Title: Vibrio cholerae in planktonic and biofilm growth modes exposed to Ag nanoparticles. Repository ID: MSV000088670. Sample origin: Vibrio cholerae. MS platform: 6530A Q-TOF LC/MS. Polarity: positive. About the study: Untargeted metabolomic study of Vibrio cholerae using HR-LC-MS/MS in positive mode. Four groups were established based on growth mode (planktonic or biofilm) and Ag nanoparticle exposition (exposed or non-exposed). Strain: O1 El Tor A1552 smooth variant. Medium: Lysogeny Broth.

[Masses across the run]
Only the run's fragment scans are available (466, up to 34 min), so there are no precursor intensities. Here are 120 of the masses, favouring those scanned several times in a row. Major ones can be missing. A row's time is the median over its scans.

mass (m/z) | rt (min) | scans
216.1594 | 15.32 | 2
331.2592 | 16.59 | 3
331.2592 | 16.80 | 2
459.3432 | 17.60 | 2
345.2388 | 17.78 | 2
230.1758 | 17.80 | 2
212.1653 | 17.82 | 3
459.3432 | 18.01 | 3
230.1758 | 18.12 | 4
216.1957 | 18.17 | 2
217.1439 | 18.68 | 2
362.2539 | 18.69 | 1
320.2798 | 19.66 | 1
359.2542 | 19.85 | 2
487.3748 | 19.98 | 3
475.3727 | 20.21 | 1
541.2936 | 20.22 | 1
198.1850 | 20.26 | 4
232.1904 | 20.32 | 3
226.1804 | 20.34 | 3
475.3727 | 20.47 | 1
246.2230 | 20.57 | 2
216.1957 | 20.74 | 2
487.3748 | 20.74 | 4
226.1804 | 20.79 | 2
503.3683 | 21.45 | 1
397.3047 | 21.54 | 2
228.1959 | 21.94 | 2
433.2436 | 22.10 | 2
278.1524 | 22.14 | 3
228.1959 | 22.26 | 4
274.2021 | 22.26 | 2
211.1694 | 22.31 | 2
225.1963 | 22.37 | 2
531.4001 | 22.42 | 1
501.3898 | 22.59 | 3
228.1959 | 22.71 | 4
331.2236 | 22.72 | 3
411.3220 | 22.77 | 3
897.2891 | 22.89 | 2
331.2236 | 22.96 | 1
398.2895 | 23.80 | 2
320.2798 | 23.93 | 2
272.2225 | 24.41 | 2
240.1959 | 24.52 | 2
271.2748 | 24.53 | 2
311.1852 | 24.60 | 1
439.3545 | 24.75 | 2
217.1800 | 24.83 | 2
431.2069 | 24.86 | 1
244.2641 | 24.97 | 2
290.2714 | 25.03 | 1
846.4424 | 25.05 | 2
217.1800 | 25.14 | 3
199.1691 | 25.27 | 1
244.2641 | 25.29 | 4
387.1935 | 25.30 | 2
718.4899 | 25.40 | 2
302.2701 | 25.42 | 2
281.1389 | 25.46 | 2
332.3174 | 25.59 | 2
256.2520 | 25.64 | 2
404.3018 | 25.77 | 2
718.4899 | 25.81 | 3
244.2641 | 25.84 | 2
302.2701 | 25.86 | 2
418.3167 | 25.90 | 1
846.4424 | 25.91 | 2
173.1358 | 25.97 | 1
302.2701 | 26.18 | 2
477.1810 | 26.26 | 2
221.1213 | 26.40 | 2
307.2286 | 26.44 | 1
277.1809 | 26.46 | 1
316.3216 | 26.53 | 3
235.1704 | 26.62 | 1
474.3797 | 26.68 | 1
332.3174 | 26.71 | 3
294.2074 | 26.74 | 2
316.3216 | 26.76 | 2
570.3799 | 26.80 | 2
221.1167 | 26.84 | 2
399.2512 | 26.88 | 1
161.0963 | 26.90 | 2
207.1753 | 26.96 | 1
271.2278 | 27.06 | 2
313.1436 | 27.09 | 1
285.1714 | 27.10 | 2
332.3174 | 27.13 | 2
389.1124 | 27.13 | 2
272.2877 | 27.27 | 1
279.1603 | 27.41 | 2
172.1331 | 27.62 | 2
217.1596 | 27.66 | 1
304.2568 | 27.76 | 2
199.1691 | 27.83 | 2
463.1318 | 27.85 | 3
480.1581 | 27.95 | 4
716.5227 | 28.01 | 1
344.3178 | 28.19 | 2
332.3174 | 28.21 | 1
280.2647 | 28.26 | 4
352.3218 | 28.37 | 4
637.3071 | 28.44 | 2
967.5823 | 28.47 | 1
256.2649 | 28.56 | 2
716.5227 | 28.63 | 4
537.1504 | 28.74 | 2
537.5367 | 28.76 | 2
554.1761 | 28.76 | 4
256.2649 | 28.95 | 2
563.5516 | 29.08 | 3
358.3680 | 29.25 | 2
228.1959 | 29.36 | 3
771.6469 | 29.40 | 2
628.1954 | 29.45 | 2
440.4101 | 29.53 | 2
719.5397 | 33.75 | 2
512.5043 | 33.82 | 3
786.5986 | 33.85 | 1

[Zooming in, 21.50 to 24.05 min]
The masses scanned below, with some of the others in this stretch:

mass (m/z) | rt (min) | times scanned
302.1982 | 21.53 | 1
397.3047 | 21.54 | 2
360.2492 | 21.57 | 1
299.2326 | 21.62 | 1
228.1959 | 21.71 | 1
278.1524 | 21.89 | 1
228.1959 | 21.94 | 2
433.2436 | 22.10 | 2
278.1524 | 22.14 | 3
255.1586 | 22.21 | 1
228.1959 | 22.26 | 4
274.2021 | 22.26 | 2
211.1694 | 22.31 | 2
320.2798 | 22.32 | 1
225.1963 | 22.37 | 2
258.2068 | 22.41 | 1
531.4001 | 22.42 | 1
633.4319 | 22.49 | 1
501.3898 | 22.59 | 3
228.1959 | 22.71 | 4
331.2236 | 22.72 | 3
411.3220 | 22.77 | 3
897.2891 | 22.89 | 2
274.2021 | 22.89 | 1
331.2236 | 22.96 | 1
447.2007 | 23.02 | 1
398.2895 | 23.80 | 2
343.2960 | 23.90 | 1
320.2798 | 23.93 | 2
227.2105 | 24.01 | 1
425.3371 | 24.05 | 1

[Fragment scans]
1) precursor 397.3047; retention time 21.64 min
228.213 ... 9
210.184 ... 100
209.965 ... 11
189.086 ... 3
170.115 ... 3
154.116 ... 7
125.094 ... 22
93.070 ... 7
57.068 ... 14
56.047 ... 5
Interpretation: Best ion formula, uncertain: C22H41N2O4+. This scan alone may not settle the call. Confidence 0.86.
Candidates for C22H40N2O4 [M+H]+, with the chance of each:
2-[[(Z)-13-(heptanoylamino)tridec-8-enoyl]amino]acetic acid, CCCCCCC(=O)NCCCCC=CCCCCCCC(=O)NCC(=O)O: 10%
other: 90%
Annotated peaks:
93.070 = C7H9+
210.184 = C13H24NO+

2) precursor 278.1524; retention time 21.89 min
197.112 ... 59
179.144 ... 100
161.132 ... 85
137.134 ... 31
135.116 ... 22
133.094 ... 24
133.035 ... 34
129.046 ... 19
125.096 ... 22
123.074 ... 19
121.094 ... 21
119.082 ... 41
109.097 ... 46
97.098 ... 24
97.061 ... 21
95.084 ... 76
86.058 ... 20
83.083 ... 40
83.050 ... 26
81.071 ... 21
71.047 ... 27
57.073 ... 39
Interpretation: Small ions: 83.050 C5H7O+, 81.071 C6H9+. Formula candidates: C12H25NO4P+, score 0.25. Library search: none.

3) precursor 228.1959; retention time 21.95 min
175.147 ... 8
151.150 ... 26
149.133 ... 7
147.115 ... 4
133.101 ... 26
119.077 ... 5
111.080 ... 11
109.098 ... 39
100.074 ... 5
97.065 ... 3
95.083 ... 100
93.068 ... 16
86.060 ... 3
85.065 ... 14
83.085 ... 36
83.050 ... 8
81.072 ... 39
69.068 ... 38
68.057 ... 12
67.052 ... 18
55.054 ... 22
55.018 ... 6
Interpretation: Composition C13H26NO2+; not identified further. Some main peaks are unassigned, so the spectrum may be mixed.

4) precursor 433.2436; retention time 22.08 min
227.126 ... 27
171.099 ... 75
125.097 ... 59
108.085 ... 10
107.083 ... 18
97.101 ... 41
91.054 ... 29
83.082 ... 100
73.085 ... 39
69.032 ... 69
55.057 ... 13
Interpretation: Best ion formula, uncertain: C21H37O9+. This scan alone may not settle the call. Some main peaks are unassigned, so the spectrum may be mixed.

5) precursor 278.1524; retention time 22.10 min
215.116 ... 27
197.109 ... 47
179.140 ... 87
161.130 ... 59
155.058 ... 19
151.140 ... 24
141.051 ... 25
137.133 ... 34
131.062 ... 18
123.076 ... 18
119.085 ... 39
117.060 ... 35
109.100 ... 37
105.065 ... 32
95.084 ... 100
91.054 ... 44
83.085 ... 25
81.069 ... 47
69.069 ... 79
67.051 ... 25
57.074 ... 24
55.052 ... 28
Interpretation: Mass differences fit C2H8NO4P to 137.133. Small ions: 137.133 C10H17+, 119.085 C9H11+, 83.085 C6H11+, 69.069 C5H9+. Formula: undetermined. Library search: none.

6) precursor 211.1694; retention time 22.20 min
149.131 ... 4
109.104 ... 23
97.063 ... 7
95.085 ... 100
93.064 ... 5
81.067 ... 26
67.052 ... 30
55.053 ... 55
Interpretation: Ion C13H23O2+, likely [M+H]+ of C13H22O2; structure open. This scan alone may not settle the call. Confidence 0.90.
Annotated peaks:
55.053 = C4H7+
95.085 = C7H11+

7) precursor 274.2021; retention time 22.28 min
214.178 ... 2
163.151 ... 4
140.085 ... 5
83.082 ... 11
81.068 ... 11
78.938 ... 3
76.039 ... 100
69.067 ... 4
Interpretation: Ion C14H28NO4+, likely [M+H]+ of C14H27NO4; structure open. Confidence 0.87. Class: Carboxylic acids and derivatives. This scan alone may not settle the call.
Candidates for C14H27NO4 [M+H]+, with the chance of each:
2-(12-hydroxydodecanoylamino)acetic acid, O=C(O)CNC(=O)CCCCCCCCCCCO: 21%
2-(9-hydroxydodecanoylamino)acetic acid, CCCC(O)CCCCCCCC(=O)NCC(=O)O: 17%
2-(10-hydroxydodecanoylamino)acetic acid, CCC(O)CCCCCCCCC(=O)NCC(=O)O: 17%
2-(11-hydroxydodecanoylamino)acetic acid, CC(O)CCCCCCCCCC(=O)NCC(=O)O: 13%
other: 32%
Annotated peaks:
76.039 = C2H6NO2+

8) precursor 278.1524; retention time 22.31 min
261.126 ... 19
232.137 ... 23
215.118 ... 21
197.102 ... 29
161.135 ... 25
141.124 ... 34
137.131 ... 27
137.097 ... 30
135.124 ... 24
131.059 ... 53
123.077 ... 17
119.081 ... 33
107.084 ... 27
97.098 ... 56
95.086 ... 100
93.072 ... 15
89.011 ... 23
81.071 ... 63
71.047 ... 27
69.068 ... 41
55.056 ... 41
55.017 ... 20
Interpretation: Mass differences fit NH3 to 261.126, C2H8NO4P to 137.131. Small ions: 137.097 C9H13O+, 95.086 C7H11+, 69.068 C5H9+, 55.017 C3H3O+. Formula: undetermined. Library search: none.

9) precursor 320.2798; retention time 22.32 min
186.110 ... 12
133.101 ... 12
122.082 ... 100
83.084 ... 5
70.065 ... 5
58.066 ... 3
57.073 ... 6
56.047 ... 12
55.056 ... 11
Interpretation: Composition C17H38NO4+; not identified further. Confidence 0.97.
Annotated peaks:
70.065 = C4H8N+
83.084 = C6H11+
122.082 = C4H12NO3+
133.101 = C10H13+

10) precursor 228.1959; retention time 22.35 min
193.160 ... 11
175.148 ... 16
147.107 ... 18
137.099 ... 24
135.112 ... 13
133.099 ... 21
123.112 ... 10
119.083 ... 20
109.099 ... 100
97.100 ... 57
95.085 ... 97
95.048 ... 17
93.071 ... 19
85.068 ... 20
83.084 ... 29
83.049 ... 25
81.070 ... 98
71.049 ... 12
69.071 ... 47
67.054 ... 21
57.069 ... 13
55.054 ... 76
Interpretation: Appears at about the same time as scan 6, and together they fit one molecule, C13H22O2, as [M+H]+ there and [M+NH4]+ here. That would make the ion C13H26NO2+.
Annotated peaks:
55.054 = C4H7+
57.069 = C4H9+
67.054 = C5H7+
69.071 = C5H9+
71.049 = C4H7O+
81.070 = C6H9+
83.049 = C5H7O+
83.084 = C6H11+
93.071 = C7H9+
95.048 = C6H7O+
95.085 = C7H11+
97.100 = C7H13+
175.148 = C13H19+ (2 H2O + NH3 lost)

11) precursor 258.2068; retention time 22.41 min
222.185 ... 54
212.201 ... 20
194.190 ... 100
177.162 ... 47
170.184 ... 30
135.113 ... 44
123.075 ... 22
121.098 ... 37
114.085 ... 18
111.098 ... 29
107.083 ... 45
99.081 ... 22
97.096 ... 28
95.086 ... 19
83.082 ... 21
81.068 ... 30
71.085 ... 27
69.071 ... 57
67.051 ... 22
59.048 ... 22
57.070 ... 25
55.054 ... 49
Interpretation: Composition C14H28NO3+; not identified further. Confidence 0.97.
Annotated peaks:
55.054 = C4H7+
57.070 = C4H9+
59.048 = C3H7O+
71.085 = C5H11+
95.086 = C7H11+
99.081 = C6H11O+
177.162 = C13H21+
194.190 = C13H24N+ (CH2O2 + H2O lost)
212.201 = C13H26NO+ (CH2O2 lost)
222.185 = C14H24NO+ (2 H2O lost)

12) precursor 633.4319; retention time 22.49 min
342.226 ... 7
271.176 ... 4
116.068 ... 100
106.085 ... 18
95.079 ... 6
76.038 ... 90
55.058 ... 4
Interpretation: Small ions: 106.085 C4H12NO2+, 76.038 C2H6NO2+. Formula: undetermined. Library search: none.

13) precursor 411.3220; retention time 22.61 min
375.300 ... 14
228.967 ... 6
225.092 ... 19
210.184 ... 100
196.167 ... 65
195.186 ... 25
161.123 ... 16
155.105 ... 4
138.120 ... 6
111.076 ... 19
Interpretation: Best ion formula, uncertain: C23H43N2O4+. This scan alone may not settle the call. Confidence 0.87.
Annotated peaks:
195.186 = C12H23N2+
210.184 = C13H24NO+
375.300 = C23H39N2O2+ (2 H2O lost)

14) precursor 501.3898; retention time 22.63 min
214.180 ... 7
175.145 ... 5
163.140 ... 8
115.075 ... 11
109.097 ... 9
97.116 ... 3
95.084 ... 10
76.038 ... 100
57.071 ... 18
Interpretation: Small ions: 76.038 C2H6NO2+, 57.071 C4H9+. Formula: undetermined. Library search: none.

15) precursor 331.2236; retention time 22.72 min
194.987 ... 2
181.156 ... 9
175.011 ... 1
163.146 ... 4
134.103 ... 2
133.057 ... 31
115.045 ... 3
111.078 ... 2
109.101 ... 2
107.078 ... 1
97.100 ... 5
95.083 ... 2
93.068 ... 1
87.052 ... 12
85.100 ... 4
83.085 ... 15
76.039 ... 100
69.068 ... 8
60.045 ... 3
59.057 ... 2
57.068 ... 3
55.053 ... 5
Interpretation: Small ions: 83.085 C6H11+, 76.039 C2H6NO2+. Formula: undetermined. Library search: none.

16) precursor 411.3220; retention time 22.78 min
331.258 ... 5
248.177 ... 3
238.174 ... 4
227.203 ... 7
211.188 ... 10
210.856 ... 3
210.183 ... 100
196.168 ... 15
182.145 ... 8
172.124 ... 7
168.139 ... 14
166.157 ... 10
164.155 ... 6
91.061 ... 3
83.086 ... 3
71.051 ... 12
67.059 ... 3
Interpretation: Best ion formula, uncertain: C23H43N2O4+. This scan alone may not settle the call. Some main peaks are unassigned, so the spectrum may be mixed.

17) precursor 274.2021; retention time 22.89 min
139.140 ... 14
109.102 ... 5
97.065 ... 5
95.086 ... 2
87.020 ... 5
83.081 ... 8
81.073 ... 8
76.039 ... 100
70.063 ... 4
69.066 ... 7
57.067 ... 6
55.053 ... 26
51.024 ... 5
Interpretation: Ion C14H28NO4+, likely [M+H]+ of C14H27NO4; structure open. Confidence 0.96. Class: Carboxylic acids and derivatives.
Annotated peaks:
51.024 = C4H3+
55.053 = C4H7+
76.039 = C2H6NO2+
97.065 = C6H9O+
109.102 = C8H13+

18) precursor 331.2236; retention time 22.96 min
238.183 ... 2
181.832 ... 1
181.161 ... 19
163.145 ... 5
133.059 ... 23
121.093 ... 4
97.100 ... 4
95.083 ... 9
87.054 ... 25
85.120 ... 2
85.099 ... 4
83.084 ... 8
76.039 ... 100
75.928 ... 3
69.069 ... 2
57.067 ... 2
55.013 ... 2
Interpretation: Small ions: 87.054 C3H7N2O+, 83.084 C6H11+, 76.039 C2H6NO2+. Formula candidates: C16H31N2O5+, score 0.19. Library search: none.

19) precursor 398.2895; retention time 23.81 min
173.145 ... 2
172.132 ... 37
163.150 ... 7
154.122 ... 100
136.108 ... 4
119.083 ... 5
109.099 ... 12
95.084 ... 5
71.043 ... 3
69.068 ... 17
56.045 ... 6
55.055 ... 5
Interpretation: Ion C22H40NO5+, likely [M+H]+ of C22H39NO5; structure open. Confidence 0.73.
Annotated peaks:
55.055 = C4H7+
95.084 = C7H11+
154.122 = C9H16NO+
172.132 = C9H18NO2+

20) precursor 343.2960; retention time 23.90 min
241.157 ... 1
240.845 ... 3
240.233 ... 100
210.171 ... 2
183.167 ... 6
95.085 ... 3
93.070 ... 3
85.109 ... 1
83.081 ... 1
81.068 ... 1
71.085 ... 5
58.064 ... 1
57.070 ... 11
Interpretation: [M+H]+ of Lauramidopropyl betaine (C19H38N2O3); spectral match. CCCCCCCCCCCC(=O)NCCC[N+](C)(C)CC(=O)[O-] Branching and double-bond position are not determined by this spectrum. Class: Organic acids and derivatives > Carboxylic acids and derivatives.
Annotated peaks:
57.070 = C4H9+
58.064 = C3H8N+
71.085 = C5H11+
95.085 = C7H11+
240.233 = C15H30NO+

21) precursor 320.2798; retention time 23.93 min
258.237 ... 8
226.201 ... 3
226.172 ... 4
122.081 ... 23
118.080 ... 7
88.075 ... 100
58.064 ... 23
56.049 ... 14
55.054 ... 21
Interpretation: Small ions: 122.081 C4H12NO3+, 88.075 C4H10NO+, 58.064 C3H8N+, 56.049 C3H6N+, 55.054 C4H7+. Formula candidates: C17H38NO4+, score 0.50. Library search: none.

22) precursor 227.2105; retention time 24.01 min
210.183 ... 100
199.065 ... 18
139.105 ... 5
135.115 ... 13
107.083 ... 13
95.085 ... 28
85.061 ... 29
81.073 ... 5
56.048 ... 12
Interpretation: Best ion formula, uncertain: C13H27N2O+. This scan alone may not settle the call. Confidence 0.67.
Annotated peaks:
56.048 = C3H6N+
95.085 = C7H11+
135.115 = C10H15+
210.183 = C13H24NO+ (NH3 lost)

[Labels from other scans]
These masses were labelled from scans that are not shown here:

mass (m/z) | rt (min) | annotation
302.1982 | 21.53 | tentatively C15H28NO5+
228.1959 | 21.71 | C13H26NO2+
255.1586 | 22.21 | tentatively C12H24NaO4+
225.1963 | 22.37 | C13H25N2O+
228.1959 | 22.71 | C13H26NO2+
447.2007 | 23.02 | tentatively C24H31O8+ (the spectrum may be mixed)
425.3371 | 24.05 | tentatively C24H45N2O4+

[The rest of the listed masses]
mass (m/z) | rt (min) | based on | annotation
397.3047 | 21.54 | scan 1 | tentatively C22H41N2O4+
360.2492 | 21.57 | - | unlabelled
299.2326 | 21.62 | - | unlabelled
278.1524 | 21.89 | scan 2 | unlabelled
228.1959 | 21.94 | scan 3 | probably C13H26NO2+ (the spectrum may be mixed)
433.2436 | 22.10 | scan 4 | tentatively C21H37O9+ (the spectrum may be mixed)
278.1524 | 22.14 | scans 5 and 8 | unlabelled
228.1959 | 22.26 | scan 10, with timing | probably [M+NH4]+ of the molecule that gives 211.1694 (C13H22O2)
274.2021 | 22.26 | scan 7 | probably C14H27NO4 [M+H]+
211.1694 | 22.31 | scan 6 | probably C13H22O2 [M+H]+
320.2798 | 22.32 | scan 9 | C17H38NO4+
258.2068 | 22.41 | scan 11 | C14H28NO3+
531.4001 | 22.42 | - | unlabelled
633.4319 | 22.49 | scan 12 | unlabelled
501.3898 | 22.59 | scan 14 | unlabelled
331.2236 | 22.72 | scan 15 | unlabelled
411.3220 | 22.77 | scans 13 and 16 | tentatively C23H43N2O4+
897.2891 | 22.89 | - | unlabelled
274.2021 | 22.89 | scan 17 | probably C14H27NO4 [M+H]+
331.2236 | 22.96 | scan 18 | unlabelled
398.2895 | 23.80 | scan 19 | probably C22H39NO5 [M+H]+
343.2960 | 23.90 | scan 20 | putatively Lauramidopropyl betaine or an isomer, C19H38N2O3 [M+H]+, usually a lab contaminant
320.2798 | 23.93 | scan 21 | unlabelled
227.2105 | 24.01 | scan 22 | tentatively C13H27N2O+

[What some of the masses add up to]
- At 22.31 min, 2 masses probably come from one molecule, C13H22O2: 211.1694 [M+H]+ and 228.1959 [M+NH4]+.